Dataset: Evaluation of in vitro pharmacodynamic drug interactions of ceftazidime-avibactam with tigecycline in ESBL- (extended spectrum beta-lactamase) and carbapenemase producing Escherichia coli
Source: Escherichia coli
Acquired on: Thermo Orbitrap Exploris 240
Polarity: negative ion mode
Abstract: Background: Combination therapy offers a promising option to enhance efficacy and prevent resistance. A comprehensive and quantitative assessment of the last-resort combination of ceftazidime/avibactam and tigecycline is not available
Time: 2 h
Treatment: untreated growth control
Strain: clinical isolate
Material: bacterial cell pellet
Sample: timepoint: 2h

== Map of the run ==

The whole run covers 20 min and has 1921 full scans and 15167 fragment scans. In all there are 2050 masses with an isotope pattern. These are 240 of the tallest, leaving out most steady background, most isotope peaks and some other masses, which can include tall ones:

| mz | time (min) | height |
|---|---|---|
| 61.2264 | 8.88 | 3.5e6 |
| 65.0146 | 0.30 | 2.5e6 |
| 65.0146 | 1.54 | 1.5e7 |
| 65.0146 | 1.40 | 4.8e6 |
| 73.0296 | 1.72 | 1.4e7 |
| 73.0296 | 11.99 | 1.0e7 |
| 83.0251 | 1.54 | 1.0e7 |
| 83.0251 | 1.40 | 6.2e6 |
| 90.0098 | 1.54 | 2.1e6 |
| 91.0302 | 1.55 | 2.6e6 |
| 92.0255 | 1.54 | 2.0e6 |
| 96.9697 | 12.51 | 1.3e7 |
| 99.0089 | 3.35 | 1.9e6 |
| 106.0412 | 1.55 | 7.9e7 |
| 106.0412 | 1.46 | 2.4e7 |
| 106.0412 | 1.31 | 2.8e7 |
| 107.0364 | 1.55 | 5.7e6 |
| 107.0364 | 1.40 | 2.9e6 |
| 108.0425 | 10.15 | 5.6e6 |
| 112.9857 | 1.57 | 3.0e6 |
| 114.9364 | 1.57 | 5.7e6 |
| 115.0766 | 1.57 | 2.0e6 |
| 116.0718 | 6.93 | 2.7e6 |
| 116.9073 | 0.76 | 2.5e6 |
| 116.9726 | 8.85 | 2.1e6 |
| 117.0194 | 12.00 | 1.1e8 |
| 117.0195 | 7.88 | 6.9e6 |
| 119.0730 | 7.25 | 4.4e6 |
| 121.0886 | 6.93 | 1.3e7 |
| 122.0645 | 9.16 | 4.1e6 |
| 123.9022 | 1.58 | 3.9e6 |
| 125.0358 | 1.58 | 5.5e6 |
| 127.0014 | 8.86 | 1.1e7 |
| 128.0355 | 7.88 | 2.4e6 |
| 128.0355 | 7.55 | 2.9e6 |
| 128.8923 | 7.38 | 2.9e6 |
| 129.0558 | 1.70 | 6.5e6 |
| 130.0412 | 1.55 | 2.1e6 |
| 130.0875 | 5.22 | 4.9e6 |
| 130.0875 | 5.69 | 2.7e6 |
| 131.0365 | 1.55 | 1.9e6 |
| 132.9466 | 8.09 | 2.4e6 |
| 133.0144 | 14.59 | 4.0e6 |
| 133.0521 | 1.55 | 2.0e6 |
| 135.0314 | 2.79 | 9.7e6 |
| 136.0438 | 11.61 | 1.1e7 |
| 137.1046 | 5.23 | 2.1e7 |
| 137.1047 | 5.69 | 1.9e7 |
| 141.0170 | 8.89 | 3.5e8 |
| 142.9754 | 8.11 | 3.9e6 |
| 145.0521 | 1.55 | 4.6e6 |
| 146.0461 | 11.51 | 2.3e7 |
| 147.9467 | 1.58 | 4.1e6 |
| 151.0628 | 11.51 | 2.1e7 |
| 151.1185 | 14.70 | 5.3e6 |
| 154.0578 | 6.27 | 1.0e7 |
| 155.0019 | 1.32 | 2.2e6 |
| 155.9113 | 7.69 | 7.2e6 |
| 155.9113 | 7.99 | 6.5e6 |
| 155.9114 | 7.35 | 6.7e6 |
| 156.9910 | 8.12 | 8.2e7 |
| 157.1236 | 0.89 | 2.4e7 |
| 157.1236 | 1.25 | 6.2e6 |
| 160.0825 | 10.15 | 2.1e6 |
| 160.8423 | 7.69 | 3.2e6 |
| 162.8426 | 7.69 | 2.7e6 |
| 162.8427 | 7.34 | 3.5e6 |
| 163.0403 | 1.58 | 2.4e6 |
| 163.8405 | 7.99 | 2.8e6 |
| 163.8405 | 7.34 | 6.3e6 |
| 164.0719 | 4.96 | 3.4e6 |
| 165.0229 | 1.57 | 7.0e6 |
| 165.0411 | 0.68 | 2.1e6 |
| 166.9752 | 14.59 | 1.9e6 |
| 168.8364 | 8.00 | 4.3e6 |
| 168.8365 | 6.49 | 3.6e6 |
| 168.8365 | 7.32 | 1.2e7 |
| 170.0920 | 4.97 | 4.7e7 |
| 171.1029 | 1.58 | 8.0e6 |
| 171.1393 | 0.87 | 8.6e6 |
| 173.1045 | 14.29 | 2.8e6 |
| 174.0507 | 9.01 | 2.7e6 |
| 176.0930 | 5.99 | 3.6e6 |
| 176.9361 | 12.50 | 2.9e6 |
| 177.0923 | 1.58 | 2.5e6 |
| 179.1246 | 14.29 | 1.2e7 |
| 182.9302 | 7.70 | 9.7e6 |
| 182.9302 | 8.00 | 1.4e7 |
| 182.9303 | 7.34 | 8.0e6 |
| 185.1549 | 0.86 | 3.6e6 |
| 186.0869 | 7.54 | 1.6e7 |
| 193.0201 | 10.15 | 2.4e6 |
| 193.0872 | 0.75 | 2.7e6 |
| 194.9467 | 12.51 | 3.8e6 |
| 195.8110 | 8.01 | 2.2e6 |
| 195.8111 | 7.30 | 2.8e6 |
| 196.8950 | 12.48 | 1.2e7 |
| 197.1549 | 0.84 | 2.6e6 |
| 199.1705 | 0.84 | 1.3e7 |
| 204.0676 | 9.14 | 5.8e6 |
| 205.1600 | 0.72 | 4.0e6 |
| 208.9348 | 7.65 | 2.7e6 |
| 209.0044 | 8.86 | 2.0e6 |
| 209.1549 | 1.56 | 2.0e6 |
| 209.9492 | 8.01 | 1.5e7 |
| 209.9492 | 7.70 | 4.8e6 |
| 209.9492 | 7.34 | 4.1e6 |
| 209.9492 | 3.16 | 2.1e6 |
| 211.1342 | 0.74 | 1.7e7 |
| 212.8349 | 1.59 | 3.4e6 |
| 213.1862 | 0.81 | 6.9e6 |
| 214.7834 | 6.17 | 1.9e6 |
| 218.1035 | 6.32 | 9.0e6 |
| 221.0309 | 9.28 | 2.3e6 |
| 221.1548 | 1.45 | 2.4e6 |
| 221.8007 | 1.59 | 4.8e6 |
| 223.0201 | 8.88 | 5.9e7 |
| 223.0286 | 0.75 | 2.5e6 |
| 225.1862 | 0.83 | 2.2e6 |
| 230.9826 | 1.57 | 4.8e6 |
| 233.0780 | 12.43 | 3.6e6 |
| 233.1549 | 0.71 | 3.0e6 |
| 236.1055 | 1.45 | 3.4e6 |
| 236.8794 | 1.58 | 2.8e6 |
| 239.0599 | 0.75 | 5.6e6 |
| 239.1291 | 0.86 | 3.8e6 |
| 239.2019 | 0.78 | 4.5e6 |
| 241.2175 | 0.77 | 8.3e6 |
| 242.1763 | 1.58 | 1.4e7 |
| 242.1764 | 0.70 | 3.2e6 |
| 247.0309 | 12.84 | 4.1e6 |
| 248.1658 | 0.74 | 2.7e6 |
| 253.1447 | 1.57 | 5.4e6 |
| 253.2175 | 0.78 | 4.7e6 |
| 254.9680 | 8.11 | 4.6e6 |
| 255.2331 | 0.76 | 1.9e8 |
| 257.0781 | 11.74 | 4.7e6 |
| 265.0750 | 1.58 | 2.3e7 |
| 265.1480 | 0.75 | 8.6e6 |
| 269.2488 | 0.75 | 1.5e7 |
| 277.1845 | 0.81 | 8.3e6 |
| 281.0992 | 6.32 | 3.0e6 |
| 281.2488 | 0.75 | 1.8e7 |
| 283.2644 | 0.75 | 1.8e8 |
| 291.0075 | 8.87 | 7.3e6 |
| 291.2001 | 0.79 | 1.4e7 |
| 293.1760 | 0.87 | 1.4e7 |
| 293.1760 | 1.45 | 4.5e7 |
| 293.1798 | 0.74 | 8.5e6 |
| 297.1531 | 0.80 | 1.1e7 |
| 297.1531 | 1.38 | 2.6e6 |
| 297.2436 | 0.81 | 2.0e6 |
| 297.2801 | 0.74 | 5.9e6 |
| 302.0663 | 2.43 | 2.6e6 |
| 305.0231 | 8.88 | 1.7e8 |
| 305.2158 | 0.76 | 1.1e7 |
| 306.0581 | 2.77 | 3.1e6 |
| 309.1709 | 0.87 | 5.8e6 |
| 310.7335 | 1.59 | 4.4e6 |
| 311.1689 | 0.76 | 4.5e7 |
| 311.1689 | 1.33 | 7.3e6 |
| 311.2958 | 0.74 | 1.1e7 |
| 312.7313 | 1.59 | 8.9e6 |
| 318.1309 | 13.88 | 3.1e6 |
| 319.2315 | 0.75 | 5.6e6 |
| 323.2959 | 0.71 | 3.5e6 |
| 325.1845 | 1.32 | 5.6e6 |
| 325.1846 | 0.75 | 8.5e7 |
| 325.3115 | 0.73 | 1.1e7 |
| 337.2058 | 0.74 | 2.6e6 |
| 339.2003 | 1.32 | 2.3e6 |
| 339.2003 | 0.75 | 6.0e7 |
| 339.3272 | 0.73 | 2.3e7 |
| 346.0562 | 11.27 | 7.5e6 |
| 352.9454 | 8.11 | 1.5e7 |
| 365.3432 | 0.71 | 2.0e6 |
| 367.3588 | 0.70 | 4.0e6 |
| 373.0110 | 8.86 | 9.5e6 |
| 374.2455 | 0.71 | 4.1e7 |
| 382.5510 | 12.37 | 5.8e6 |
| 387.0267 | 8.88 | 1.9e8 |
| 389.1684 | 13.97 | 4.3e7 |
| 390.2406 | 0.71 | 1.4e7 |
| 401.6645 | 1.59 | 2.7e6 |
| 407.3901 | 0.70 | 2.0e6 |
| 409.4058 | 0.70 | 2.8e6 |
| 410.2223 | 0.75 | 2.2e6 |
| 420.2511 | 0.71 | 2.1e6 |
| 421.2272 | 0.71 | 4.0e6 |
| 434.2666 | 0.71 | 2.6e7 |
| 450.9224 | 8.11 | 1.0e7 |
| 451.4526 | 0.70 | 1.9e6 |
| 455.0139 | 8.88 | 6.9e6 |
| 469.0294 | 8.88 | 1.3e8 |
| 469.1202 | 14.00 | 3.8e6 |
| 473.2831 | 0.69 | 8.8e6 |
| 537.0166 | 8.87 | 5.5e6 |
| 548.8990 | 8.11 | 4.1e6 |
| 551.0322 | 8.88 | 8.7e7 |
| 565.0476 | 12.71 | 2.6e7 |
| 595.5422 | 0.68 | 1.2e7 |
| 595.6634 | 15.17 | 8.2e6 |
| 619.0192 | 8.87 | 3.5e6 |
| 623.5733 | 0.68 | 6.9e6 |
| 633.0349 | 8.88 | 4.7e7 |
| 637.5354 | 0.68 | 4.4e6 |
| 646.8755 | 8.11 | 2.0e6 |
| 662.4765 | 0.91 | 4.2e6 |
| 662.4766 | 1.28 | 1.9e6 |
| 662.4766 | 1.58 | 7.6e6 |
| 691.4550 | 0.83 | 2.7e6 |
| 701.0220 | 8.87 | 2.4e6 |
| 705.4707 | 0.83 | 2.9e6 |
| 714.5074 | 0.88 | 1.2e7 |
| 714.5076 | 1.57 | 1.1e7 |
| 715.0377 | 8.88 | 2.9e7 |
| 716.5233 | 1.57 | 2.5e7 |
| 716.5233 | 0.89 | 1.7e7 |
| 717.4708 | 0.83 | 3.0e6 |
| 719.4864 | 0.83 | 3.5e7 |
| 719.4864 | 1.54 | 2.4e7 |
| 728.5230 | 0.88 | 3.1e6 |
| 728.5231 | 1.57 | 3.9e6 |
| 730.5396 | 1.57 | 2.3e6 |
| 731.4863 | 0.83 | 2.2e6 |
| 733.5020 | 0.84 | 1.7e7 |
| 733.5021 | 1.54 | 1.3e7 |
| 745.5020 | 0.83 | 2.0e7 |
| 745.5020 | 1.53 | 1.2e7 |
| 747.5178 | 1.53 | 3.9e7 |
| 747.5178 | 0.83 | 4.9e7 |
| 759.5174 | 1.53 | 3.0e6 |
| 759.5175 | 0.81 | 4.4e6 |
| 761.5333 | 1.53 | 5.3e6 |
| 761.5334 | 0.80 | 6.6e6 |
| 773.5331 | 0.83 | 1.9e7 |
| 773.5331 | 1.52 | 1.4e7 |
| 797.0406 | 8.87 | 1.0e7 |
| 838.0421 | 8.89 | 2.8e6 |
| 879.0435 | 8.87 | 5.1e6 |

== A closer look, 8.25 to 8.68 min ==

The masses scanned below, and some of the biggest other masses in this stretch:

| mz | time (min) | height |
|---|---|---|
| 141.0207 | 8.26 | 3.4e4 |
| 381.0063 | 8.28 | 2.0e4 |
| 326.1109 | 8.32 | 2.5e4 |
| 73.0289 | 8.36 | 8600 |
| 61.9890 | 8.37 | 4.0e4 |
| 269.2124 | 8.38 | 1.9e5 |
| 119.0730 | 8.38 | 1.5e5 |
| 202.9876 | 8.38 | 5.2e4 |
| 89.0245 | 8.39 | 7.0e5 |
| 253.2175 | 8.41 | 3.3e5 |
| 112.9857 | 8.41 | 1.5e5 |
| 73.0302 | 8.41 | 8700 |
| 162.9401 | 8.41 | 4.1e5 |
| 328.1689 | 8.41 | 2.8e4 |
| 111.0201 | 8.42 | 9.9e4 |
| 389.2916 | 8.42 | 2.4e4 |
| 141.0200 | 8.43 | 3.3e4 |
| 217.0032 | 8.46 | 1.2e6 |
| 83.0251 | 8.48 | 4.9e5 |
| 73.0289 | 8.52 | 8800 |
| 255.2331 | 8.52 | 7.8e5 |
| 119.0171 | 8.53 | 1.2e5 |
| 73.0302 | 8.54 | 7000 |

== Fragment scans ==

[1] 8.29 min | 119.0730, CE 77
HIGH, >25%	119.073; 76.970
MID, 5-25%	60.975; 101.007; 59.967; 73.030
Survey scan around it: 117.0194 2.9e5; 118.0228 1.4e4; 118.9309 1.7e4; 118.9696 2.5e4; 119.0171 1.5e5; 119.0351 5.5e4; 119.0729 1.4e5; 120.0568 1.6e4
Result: Likely inorganic or metal-containing ion. The spectrum may be mixed.

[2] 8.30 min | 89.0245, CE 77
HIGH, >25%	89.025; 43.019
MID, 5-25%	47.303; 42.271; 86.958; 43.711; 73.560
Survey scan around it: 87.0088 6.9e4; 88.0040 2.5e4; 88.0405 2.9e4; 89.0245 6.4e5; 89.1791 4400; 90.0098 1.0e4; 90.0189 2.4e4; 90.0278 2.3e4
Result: Ion formula C3H5O3-; adduct and structure open. This scan alone may not settle the call.
Peaks: 43.019 C2H3O- loss of CH2O2; 89.025 C3H5O3- (precursor)

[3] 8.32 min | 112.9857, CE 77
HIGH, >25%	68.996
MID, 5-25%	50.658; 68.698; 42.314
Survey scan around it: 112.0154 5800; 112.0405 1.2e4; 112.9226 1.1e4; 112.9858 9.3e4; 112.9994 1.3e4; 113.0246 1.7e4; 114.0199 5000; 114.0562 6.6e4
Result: Likely Trifluoroacetic acid, O=C(O)C(F)(F)F (C2HF3O2, [M-H]-). Class: Carboxylic acids and derivatives. This scan alone may not settle the call.
Candidates for C2HF3O2 [M-H]-, with the chance of each: Trifluoroacetic acid, O=C(O)C(F)(F)F 0.77; other 0.23
Peaks: 68.996 CF3- loss of CO2

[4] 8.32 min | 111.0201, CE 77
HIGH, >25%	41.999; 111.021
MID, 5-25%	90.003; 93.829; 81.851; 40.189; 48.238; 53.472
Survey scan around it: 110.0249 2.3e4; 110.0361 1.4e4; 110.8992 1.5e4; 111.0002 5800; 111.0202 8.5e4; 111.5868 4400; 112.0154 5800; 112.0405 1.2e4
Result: Ion formula C4H3N2O2-; adduct and structure open.
Peaks: 41.999 CNO- loss of C3H3NO; 111.021 C4H3N2O2- (precursor)

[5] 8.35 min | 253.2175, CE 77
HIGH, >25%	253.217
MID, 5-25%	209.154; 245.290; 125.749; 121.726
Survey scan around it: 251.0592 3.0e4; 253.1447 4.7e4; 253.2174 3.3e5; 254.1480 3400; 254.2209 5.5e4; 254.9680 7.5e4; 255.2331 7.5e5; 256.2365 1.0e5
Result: Ion formula C16H29O2-; adduct and structure open. This scan alone may not settle the call.

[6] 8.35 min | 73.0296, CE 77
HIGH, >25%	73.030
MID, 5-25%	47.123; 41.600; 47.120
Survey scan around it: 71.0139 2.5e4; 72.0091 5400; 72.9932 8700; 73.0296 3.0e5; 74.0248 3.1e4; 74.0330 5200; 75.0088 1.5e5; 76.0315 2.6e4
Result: Ion formula probably C3H5O2-. This scan alone may not settle the call.

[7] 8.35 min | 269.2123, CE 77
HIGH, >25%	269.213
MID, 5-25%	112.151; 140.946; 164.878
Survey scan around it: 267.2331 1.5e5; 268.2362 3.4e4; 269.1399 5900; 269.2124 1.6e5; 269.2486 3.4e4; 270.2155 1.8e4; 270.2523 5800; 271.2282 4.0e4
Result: Ion formula probably C16H29O3-. This scan alone may not settle the call.

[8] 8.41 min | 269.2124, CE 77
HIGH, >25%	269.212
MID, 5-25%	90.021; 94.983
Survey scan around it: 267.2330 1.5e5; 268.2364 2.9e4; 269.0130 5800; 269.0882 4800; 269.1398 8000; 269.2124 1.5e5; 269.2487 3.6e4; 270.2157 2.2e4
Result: Ion formula probably C16H29O3-. This scan alone may not settle the call.

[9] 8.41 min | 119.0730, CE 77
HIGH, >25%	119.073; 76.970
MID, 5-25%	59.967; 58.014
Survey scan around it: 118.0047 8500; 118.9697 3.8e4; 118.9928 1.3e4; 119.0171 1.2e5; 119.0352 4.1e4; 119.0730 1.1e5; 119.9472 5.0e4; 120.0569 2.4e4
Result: Likely inorganic or metal-containing ion. This scan alone may not settle the call. The spectrum may be mixed.

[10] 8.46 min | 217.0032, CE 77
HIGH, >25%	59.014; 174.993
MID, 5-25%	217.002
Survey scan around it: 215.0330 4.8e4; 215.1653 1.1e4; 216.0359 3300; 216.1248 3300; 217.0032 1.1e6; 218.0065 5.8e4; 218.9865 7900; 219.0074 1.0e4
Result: Losses from the precursor: C2H2O to 174.993. Ranked ion formulas (unconfirmed): C4H11O6P2- 0.30.

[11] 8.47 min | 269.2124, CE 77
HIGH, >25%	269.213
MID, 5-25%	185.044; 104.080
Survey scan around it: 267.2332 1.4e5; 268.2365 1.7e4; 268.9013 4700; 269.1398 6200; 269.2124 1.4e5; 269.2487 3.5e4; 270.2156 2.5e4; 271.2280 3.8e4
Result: Ion formula probably C16H29O3-. This scan alone may not settle the call.

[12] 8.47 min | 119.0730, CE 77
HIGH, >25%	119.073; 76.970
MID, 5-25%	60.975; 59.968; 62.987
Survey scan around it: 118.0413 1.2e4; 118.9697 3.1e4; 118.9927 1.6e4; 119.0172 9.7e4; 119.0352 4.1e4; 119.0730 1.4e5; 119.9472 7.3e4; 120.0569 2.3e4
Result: Likely inorganic or metal-containing ion. The spectrum may be mixed.

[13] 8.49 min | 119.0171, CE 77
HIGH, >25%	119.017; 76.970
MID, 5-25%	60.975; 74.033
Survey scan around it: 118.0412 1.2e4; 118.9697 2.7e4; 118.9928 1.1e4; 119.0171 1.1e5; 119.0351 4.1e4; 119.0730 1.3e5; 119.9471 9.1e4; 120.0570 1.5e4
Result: Ion formula probably C4H7O2S-. This scan alone may not settle the call. The spectrum may be mixed.
Peaks: 60.975 CHOS- loss of C3H6O; 76.970 CHO2S- loss of C3H6; 119.017 C4H7O2S- (precursor)

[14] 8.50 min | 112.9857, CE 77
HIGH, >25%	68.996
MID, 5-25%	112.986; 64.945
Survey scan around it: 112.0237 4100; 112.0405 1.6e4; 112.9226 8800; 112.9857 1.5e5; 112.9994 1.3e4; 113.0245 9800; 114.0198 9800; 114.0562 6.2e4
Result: Likely Trifluoroacetic acid, O=C(O)C(F)(F)F (C2HF3O2, [M-H]-). Class: Carboxylic acids and derivatives. This scan alone may not settle the call.
Candidates for C2HF3O2 [M-H]-, with the chance of each: Trifluoroacetic acid, O=C(O)C(F)(F)F 0.78; other 0.22
Peaks: 68.996 CF3- loss of CO2; 112.986 C2F3O2- (precursor)

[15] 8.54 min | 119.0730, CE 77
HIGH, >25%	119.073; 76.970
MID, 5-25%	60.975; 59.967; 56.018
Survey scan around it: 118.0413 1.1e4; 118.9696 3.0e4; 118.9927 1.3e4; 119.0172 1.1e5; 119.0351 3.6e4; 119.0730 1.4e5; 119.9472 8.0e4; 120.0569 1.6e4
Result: Likely inorganic or metal-containing ion. The spectrum may be mixed.

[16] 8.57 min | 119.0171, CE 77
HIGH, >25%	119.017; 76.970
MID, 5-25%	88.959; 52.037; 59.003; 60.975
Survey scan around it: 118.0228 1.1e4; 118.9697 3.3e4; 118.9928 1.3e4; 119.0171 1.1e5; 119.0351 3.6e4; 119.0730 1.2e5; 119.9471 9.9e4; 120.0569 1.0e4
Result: Ion formula probably C4H7O2S-. The spectrum may be mixed.
Peaks: 60.975 CHOS- loss of C3H6O; 76.970 CHO2S- loss of C3H6; 119.017 C4H7O2S- (precursor)

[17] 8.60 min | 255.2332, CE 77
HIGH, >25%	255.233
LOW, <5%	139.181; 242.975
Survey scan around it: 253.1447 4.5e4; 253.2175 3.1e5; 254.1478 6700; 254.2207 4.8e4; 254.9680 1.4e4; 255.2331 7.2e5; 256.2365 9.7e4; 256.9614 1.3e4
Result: Ion formula C16H31O2-; adduct and structure open. This scan alone may not settle the call.

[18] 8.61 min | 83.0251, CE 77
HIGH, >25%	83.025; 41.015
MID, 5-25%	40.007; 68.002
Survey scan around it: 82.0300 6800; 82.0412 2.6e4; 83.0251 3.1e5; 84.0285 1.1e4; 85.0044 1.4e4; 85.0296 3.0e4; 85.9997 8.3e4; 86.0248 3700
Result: C3H3N2O-; most likely C3H4N2O as [M-H]-. No structure assigned.
Candidates for C3H4N2O [M-H]-, with the chance of each: N-cyanoacetamide, CC(=O)NC#N 0.43; other 0.57
Peaks: 68.002 C2N2O-•; 83.025 C3H3N2O- (precursor)

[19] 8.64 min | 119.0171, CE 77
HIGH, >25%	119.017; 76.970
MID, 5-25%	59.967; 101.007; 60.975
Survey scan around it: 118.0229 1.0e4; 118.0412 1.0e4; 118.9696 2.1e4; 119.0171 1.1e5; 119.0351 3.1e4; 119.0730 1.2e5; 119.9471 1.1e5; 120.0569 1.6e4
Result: Ion formula probably C4H7O2S-. Class: Sulfonyls. The spectrum may be mixed.
Peaks: 60.975 CHOS- loss of C3H6O; 76.970 CHO2S- loss of C3H6; 101.007 C4H5OS- loss of H2O; 119.017 C4H7O2S- (precursor)

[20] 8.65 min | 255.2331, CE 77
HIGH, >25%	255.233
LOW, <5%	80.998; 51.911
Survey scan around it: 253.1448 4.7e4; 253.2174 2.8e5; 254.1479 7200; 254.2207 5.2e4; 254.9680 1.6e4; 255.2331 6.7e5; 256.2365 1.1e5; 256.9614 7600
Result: Ion formula C16H31O2-; adduct and structure open. This scan alone may not settle the call.

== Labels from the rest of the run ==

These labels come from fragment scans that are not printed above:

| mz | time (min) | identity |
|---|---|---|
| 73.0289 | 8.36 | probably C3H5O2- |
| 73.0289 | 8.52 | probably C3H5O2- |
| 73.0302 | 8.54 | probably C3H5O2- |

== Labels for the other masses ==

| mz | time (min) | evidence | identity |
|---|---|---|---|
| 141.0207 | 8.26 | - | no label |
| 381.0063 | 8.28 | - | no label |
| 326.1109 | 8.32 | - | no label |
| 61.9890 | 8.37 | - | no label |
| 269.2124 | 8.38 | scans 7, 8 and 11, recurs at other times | tentatively C16H29O3- (perhaps background, or a peak's tail) |
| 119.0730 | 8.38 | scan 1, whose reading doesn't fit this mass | no label |
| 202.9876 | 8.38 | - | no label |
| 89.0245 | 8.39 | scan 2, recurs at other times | probably C3H5O3- (perhaps background, or a peak's tail) |
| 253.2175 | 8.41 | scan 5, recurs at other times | probably C16H29O2- (perhaps background, or a peak's tail) |
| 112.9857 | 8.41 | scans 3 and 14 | likely Trifluoroacetic acid, C2HF3O2 [M-H]-, usually a lab contaminant |
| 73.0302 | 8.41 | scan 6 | tentatively C3H5O2- |
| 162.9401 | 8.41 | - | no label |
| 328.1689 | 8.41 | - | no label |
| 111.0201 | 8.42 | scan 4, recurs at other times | C4H3N2O2- (perhaps background, or a peak's tail) |
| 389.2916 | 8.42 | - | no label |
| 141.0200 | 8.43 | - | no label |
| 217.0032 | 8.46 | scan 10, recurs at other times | no label (perhaps background, or a peak's tail) |
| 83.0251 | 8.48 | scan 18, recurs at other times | probably C3H4N2O [M-H]- (perhaps background, or a peak's tail) |
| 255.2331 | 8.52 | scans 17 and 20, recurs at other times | probably C16H31O2- (perhaps background, or a peak's tail) |
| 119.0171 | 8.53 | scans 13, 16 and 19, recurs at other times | tentatively C4H7O2S- (the spectrum may be mixed) (perhaps background, or a peak's tail) |